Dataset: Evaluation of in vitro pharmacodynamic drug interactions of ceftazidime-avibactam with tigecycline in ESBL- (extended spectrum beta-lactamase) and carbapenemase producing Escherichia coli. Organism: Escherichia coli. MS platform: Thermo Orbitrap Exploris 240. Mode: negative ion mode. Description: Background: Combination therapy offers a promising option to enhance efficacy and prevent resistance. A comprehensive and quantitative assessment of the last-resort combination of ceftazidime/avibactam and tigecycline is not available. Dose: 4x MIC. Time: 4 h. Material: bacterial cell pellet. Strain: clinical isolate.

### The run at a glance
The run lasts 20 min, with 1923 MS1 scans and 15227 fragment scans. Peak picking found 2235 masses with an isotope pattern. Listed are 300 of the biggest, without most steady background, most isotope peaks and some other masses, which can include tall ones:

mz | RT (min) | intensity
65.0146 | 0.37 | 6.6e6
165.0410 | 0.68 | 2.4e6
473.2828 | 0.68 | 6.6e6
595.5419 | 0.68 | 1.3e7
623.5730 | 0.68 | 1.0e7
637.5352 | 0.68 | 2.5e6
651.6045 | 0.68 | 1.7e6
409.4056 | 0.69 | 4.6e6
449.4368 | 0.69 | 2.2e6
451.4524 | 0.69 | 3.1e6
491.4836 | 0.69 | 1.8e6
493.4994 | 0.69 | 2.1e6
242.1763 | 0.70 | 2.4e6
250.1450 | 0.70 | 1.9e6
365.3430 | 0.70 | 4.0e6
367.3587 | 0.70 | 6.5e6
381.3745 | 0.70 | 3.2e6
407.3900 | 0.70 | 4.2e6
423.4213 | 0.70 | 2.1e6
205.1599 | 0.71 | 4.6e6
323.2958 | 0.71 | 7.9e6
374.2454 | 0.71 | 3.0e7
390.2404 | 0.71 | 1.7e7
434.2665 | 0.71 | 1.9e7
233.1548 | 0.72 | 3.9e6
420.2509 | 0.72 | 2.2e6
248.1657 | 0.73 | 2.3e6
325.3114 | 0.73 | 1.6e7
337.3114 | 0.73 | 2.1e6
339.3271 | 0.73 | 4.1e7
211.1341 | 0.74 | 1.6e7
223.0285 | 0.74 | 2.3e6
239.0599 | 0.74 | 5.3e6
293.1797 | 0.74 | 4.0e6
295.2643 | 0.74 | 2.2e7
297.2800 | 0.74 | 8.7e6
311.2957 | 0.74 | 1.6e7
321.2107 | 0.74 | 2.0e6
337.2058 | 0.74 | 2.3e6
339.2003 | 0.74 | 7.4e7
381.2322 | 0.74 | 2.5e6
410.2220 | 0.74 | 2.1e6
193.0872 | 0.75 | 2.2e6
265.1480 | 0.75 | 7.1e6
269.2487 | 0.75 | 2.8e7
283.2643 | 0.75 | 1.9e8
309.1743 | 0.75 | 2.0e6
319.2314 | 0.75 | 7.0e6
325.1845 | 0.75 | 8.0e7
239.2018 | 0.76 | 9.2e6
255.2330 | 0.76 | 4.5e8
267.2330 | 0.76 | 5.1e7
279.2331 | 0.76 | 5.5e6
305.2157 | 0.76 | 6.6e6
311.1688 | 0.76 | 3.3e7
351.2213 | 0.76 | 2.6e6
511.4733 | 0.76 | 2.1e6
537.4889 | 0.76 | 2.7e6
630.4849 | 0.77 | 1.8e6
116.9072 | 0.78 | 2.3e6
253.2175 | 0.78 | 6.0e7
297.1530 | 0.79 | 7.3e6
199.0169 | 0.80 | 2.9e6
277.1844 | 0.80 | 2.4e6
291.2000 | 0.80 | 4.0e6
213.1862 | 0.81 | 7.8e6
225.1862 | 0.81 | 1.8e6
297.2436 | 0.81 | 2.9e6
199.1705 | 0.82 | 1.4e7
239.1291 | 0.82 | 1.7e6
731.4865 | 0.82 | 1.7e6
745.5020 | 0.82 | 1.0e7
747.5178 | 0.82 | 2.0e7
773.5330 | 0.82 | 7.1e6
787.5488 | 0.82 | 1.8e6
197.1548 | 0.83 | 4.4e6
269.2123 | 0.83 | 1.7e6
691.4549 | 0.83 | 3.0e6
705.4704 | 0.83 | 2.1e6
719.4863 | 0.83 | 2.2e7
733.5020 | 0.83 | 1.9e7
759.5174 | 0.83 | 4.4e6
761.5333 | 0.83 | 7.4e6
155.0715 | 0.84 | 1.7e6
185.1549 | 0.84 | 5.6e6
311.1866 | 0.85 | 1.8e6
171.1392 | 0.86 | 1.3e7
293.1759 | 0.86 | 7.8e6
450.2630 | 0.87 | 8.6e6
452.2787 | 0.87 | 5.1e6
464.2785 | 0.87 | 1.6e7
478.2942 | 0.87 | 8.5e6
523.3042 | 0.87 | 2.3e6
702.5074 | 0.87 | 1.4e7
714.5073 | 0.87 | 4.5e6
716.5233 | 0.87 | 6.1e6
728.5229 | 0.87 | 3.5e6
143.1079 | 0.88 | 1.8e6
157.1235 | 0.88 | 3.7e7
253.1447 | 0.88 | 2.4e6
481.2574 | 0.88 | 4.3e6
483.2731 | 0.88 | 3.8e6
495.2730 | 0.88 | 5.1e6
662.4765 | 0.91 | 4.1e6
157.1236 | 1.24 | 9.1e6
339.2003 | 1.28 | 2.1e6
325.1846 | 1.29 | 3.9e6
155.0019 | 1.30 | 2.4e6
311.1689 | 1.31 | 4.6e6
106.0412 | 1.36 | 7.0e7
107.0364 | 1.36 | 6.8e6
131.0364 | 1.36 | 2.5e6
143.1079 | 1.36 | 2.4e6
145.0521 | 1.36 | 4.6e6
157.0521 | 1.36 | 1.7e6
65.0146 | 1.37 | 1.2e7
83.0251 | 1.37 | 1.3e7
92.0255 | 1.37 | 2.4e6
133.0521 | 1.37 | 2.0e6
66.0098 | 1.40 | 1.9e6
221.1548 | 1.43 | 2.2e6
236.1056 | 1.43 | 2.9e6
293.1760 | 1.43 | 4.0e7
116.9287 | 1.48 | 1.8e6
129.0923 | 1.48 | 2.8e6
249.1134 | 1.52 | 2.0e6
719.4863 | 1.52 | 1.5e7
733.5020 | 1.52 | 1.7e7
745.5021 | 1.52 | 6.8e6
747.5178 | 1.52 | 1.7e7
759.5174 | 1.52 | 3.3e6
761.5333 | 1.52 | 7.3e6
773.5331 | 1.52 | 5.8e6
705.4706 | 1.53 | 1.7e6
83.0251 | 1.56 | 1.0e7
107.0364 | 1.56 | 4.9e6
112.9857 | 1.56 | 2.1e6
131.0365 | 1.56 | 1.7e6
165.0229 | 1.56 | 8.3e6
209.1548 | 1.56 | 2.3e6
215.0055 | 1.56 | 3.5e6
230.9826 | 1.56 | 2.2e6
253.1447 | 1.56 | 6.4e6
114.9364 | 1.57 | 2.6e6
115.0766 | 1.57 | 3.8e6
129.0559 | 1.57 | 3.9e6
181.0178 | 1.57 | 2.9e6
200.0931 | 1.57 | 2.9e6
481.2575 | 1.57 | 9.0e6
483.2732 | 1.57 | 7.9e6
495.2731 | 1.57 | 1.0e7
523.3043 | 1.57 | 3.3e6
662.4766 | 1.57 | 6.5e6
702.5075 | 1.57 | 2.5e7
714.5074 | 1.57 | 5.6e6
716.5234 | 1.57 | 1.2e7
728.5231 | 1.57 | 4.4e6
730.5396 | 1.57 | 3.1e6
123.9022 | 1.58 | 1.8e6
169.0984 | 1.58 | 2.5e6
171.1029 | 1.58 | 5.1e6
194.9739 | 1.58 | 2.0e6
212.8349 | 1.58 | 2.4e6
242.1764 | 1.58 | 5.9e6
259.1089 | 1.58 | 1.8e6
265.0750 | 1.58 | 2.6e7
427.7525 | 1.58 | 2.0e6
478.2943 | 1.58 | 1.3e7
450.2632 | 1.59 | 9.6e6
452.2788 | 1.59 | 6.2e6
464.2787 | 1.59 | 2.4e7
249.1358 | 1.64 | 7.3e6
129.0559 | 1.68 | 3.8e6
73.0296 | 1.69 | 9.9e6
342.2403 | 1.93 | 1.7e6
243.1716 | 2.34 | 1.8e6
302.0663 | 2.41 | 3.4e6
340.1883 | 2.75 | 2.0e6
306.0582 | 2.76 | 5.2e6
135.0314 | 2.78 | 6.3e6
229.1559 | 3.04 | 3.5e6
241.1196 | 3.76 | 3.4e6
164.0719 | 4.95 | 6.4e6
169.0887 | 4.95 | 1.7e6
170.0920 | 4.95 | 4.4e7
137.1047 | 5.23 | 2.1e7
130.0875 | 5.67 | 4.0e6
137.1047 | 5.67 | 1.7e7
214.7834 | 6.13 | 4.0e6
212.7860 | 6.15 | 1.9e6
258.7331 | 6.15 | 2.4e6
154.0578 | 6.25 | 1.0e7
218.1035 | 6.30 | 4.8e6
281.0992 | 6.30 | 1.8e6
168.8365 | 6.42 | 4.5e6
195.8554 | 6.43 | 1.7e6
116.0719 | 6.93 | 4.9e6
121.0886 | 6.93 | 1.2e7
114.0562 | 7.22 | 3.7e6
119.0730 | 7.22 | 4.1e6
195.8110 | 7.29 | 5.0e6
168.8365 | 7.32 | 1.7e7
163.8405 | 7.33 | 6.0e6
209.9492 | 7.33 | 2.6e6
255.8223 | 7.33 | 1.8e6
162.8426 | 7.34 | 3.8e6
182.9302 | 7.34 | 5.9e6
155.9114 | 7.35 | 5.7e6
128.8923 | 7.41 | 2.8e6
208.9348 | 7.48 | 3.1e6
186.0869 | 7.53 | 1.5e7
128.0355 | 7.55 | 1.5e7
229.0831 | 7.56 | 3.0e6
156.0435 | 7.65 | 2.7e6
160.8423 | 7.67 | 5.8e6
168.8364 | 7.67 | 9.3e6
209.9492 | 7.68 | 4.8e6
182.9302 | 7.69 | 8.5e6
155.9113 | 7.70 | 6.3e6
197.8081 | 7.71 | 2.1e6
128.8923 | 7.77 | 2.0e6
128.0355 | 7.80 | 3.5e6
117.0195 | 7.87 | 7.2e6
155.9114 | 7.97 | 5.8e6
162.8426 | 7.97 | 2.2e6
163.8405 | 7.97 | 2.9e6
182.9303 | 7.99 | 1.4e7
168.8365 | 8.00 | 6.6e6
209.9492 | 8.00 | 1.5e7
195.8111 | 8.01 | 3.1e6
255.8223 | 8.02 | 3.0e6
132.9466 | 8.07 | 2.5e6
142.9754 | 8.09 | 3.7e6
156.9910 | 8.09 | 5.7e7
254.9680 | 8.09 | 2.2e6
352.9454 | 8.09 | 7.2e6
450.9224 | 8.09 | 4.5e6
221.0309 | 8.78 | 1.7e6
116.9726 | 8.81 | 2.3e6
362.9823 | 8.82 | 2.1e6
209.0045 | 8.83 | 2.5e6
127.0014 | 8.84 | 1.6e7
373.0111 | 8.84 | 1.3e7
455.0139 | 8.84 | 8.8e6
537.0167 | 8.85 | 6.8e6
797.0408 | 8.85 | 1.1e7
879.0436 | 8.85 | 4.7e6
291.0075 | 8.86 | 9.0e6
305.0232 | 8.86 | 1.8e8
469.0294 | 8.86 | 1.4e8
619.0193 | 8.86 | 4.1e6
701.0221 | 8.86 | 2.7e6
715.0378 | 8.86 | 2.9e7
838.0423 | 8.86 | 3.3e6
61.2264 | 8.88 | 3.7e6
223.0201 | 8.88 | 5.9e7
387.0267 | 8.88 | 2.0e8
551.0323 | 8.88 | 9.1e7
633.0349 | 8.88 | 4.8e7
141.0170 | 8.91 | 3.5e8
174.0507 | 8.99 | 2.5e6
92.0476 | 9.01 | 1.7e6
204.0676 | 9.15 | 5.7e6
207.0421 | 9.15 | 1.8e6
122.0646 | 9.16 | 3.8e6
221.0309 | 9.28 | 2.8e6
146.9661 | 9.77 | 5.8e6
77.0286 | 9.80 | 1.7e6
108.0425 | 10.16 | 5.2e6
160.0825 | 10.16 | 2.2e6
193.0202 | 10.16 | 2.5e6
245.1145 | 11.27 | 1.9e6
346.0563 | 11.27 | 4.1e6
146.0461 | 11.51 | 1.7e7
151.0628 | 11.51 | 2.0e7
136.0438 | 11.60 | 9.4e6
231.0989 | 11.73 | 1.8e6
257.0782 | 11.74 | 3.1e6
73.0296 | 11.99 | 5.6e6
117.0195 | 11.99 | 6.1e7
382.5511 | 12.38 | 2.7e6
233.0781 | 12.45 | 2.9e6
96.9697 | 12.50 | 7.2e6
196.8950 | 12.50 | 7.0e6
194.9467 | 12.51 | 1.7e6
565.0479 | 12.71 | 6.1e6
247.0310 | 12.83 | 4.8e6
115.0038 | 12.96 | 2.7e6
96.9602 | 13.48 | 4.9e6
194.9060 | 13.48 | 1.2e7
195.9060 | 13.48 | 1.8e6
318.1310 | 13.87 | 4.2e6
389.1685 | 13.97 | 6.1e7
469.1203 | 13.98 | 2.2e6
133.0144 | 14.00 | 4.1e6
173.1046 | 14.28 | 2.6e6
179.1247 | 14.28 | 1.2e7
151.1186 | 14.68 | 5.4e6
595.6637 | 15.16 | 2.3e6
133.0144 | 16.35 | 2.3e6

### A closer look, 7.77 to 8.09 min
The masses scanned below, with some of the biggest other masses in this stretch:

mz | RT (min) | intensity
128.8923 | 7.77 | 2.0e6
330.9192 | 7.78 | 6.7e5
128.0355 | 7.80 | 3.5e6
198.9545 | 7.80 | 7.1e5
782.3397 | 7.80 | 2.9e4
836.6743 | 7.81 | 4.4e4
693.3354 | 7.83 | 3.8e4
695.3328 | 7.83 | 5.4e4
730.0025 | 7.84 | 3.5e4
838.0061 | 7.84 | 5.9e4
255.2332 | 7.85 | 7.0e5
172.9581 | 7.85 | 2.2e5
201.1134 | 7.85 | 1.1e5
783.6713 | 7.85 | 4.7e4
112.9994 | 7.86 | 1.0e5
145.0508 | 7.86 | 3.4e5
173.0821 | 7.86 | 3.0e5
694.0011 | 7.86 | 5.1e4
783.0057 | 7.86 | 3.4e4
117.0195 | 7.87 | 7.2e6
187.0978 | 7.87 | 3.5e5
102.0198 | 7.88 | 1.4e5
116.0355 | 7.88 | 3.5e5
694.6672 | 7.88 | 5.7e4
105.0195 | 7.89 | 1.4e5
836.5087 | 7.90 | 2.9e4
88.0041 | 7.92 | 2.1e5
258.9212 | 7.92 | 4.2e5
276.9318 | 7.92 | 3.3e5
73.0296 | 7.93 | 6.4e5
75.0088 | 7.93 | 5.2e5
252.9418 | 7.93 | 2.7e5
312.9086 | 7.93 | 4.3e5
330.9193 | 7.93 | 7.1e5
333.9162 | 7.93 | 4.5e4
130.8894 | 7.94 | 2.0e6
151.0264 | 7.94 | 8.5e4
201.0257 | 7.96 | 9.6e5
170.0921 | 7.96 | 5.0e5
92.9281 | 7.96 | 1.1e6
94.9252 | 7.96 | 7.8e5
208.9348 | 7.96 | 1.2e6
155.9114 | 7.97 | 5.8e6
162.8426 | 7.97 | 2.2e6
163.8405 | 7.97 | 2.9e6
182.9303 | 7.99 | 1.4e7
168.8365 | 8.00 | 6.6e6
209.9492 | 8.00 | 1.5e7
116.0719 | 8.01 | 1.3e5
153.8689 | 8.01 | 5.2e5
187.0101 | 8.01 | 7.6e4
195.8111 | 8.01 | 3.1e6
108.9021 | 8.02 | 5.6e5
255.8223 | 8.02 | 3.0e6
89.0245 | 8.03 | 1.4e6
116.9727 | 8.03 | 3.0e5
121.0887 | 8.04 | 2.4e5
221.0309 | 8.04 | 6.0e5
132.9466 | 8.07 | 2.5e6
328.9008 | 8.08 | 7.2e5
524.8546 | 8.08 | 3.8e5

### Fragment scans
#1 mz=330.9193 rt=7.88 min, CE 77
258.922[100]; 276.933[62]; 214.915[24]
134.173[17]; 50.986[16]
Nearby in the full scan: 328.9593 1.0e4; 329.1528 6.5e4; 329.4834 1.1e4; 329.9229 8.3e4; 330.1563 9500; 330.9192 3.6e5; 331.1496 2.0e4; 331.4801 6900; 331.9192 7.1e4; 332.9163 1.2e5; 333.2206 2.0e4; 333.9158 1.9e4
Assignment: Reads as inorganic or metal-containing ion.

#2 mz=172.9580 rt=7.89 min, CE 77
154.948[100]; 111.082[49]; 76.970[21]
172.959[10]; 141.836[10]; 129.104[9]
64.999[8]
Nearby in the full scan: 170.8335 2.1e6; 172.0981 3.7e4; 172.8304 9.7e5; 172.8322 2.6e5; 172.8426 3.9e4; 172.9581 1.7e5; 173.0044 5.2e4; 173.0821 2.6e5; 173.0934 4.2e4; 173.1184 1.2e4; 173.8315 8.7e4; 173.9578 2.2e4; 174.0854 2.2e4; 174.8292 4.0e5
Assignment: Reads as inorganic or metal-containing ion. The spectrum may be mixed.

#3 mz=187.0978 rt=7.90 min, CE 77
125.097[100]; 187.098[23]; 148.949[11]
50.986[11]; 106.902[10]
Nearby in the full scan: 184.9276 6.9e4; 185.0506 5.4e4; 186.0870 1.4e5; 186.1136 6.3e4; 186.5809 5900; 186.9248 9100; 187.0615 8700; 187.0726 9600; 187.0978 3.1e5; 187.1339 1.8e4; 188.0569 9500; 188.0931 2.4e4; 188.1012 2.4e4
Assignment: Likely formula C9H16O4 ([M-H]-, ion C9H15O4-).
Annotated peaks:
125.097: C8H13O- (CH2O3 lost)
187.098: precursor
Possible structures for C9H16O4 [M-H]- (probability):
Azelaic acid, O=C(O)CCCCCCCC(=O)O: 48%
something else: 52%

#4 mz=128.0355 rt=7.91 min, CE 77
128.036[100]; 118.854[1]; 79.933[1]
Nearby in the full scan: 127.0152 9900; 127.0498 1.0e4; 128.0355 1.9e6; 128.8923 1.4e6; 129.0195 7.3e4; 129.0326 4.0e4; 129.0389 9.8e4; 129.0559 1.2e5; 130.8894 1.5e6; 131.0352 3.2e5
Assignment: Ion formula C5H6NO3-; adduct and structure open. A better scan would help confirm this.

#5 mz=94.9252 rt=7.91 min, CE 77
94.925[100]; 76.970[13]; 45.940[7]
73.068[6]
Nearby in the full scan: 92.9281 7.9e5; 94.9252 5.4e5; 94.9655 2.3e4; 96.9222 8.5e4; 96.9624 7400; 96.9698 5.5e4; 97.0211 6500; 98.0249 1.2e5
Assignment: Reads as inorganic or metal-containing ion. A better scan would help confirm this.

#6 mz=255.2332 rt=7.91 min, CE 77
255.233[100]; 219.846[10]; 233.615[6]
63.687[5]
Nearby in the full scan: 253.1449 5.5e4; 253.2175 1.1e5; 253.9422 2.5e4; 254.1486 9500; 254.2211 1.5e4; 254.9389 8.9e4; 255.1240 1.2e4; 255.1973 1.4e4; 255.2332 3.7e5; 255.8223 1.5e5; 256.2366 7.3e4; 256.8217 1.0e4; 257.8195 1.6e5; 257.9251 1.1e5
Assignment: Best ion formula, uncertain: C16H31O2-. A better scan would help confirm this.

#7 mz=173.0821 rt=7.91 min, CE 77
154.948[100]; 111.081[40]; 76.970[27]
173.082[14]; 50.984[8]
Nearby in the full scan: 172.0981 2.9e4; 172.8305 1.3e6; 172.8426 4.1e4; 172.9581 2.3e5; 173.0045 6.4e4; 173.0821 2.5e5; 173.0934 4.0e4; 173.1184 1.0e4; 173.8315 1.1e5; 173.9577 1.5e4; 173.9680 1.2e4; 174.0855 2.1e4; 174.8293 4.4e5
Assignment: Likely formula C8H14O4 ([M-H]-, ion C8H13O4-). The spectrum may be mixed.

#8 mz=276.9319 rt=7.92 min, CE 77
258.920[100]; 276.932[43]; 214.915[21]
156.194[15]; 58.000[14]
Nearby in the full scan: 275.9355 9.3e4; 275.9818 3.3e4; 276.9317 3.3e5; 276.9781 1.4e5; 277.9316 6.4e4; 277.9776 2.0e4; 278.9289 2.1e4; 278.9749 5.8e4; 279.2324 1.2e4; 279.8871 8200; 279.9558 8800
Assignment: Reads as inorganic or metal-containing ion.

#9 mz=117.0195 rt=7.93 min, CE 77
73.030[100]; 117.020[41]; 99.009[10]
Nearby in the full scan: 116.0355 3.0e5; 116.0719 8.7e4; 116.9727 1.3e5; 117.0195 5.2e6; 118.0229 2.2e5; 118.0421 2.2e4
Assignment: [M-H]- of C4H6O4; best candidate, uncertain: Succinic acid, O=C(O)CCC(=O)O.
Annotated peaks:
73.030: C3H5O2- (CO2 lost)
99.009: C4H3O3- (H2O lost)
117.020: precursor
Possible structures for C4H6O4 [M-H]- (probability):
Succinic acid, O=C(O)CCC(=O)O: 50%
something else: 50%

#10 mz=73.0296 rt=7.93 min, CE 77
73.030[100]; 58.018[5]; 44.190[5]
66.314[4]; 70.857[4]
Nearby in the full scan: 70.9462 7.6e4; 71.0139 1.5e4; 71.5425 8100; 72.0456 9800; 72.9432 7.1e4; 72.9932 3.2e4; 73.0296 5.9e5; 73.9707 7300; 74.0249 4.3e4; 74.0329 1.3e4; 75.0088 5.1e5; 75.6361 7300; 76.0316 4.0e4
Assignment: Ion formula C3H5O2-; adduct and structure open. A better scan would help confirm this.

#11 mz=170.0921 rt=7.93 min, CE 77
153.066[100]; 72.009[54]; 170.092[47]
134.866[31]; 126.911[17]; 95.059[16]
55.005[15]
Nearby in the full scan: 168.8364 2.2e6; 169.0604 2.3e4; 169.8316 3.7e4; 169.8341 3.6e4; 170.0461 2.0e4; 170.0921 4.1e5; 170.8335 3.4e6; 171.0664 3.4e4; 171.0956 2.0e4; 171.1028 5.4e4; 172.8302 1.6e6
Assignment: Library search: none. No confident formula. Mass differences fit NH3 to 153.066.

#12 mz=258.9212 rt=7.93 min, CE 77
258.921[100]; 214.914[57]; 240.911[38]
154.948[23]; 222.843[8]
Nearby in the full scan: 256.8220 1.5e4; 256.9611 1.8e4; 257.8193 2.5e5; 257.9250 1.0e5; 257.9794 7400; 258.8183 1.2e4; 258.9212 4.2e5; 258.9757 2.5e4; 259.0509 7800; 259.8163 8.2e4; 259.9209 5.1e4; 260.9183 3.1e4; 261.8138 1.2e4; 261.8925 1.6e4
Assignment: Reads as inorganic or metal-containing ion.

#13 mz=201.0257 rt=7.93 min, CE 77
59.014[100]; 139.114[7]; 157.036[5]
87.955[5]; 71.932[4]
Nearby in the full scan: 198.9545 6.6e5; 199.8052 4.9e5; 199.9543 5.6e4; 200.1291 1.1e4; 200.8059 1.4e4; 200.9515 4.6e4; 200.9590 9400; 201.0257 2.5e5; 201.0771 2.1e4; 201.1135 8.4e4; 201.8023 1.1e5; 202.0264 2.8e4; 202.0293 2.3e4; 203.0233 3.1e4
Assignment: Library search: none. Tentative formulas, best first: C5H13O4S2- 0.11.

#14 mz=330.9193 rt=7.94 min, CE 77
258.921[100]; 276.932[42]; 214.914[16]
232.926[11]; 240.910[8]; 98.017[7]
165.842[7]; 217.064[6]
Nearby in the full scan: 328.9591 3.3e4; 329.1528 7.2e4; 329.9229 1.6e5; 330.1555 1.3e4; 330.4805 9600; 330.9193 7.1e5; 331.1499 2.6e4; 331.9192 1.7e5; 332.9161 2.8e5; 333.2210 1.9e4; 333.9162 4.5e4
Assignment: Reads as inorganic or metal-containing ion.

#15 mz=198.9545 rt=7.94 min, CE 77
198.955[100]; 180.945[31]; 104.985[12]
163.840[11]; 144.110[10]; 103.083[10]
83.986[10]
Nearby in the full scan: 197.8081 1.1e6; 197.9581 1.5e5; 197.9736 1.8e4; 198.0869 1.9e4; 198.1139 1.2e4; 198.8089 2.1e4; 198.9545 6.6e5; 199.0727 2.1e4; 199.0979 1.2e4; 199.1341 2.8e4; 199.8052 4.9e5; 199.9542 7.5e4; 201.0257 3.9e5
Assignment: Reads as inorganic or metal-containing ion.

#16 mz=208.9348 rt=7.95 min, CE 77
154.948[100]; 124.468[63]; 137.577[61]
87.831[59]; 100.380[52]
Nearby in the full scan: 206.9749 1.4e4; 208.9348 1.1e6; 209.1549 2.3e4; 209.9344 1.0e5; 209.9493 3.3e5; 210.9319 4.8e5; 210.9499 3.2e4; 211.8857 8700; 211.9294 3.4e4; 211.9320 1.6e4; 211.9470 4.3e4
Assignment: Best ion formula, uncertain: C2H6ClO5S2-. This ion alone may not settle the call. Much of the strong signal is not assigned to this ion.

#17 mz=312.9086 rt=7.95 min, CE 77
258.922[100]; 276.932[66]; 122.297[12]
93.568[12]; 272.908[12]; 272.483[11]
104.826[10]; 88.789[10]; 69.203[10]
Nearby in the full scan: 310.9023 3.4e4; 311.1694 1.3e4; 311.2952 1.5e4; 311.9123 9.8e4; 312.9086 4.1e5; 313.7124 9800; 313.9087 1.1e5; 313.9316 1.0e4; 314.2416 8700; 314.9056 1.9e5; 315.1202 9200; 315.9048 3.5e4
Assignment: Reads as inorganic or metal-containing ion. A better scan would help confirm this.

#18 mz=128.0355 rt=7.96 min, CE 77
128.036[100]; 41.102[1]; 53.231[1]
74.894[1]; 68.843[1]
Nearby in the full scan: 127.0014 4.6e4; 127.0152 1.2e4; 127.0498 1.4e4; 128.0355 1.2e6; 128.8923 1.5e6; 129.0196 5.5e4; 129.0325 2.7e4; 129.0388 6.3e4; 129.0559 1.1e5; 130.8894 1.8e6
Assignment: Ion formula C5H6NO3-; adduct and structure open. A better scan would help confirm this.

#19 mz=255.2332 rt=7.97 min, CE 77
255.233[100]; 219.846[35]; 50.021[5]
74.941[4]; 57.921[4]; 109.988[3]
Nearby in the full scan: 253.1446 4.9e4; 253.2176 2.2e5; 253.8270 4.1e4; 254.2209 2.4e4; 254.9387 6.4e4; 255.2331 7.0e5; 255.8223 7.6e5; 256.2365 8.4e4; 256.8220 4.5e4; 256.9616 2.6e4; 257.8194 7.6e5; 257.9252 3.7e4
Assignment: Ion formula C16H31O2-; adduct and structure open.

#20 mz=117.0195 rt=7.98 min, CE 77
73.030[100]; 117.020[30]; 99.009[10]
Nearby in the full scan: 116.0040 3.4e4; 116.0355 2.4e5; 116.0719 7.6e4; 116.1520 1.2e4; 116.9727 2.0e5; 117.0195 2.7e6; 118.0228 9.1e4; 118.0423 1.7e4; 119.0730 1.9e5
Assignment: [M-H]- of C4H6O4, probably Succinic acid, O=C(O)CCC(=O)O.
Annotated peaks:
73.030: C3H5O2- (CO2 lost)
99.009: C4H3O3- (H2O lost)
117.020: precursor
Possible structures for C4H6O4 [M-H]- (probability):
Succinic acid, O=C(O)CCC(=O)O: 78%
something else: 22%

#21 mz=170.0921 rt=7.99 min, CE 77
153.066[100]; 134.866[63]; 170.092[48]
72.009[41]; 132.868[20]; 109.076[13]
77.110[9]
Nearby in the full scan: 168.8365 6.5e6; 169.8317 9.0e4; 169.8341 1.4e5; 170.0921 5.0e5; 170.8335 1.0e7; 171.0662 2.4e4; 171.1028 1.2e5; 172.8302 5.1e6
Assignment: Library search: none. No confident formula. Mass differences fit NH3 to 153.066.

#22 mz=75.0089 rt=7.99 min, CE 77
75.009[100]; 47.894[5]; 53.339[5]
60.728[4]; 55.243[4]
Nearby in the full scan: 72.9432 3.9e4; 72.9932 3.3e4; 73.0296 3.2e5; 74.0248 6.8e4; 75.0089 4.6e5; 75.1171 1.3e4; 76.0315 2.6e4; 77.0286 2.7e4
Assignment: Ion formula C2H3O3-; adduct and structure open. A better scan would help confirm this.

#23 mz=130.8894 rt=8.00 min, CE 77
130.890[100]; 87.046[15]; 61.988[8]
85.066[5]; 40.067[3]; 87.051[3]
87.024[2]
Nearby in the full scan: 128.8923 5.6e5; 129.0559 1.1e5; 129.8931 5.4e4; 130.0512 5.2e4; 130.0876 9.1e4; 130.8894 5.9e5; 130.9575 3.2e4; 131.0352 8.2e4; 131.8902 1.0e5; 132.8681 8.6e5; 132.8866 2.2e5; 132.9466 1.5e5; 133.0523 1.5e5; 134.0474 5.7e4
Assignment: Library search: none. No confident formula.

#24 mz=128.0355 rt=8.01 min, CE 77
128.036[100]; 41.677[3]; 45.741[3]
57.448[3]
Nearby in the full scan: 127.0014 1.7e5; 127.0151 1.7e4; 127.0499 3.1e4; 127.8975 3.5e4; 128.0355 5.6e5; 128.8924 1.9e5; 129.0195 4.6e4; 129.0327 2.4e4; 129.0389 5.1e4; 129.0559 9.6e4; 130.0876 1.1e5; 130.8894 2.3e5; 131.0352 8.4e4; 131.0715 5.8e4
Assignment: Ion formula C5H6NO3-; adduct and structure open. A better scan would help confirm this.

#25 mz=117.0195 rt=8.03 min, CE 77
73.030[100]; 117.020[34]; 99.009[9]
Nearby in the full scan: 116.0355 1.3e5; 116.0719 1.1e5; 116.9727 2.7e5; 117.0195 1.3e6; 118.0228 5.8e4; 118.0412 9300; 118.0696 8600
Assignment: [M-H]- of C4H6O4; a weak lead is Succinic acid, O=C(O)CCC(=O)O or something close to it.
Annotated peaks:
73.030: C3H5O2- (CO2 lost)
99.009: C4H3O3- (H2O lost)
117.020: precursor
Possible structures for C4H6O4 [M-H]- (probability):
Succinic acid, O=C(O)CCC(=O)O: 47%
something else: 53%

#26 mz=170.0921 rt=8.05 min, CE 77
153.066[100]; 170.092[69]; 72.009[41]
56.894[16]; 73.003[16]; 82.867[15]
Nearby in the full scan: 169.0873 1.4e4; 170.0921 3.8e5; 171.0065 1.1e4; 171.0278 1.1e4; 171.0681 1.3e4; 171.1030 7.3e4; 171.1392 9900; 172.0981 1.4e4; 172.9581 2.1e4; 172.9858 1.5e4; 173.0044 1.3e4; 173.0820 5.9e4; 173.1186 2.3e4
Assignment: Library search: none. No confident formula. Mass differences fit NH3 to 153.066.

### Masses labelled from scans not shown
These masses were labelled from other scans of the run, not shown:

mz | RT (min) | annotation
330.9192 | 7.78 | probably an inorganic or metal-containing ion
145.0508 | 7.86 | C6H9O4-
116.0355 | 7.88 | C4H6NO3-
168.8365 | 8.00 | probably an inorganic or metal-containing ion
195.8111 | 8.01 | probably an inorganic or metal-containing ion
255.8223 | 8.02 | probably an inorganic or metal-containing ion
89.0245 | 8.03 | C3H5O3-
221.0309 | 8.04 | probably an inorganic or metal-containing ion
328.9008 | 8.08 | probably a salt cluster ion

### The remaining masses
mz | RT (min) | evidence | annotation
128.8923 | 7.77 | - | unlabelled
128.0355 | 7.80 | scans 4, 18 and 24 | probably C5H6NO3-
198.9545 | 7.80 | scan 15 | probably an inorganic or metal-containing ion
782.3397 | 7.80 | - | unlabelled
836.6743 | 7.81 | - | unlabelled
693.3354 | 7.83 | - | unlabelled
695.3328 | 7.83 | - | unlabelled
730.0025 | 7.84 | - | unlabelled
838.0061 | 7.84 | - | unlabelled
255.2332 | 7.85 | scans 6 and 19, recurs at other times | tentatively C16H31O2- (perhaps background, or a peak's tail)
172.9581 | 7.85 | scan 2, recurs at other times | probably an inorganic or metal-containing ion (perhaps background, or a peak's tail)
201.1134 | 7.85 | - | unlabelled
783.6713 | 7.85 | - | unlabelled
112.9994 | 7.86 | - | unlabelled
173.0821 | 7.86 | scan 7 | probably C8H14O4 [M-H]- (the spectrum may be mixed)
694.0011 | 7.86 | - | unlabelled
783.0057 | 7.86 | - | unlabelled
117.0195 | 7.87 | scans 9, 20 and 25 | likely Succinic acid, C4H6O4 [M-H]-
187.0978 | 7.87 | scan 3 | probably C9H16O4 [M-H]-
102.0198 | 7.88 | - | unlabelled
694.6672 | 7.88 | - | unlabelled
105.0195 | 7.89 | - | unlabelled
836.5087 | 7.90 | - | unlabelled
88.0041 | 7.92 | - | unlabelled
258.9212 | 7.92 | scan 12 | probably an inorganic or metal-containing ion
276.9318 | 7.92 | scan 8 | probably an inorganic or metal-containing ion
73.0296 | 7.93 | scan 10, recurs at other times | probably C3H5O2- (perhaps background, or a peak's tail)
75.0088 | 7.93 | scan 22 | probably C2H3O3-
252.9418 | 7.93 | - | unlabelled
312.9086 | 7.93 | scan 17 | probably an inorganic or metal-containing ion
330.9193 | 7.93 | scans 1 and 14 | probably an inorganic or metal-containing ion
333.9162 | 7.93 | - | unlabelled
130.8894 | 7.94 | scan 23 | unlabelled
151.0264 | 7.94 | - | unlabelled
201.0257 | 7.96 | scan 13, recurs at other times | unlabelled (perhaps background, or a peak's tail)
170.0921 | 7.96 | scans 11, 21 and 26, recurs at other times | unlabelled (perhaps background, or a peak's tail)
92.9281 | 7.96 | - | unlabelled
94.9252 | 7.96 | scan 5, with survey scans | probably an isotope peak of 92.9281
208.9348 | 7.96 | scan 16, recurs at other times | tentatively C2H6ClO5S2- (the spectrum may be mixed) (perhaps background, or a peak's tail)
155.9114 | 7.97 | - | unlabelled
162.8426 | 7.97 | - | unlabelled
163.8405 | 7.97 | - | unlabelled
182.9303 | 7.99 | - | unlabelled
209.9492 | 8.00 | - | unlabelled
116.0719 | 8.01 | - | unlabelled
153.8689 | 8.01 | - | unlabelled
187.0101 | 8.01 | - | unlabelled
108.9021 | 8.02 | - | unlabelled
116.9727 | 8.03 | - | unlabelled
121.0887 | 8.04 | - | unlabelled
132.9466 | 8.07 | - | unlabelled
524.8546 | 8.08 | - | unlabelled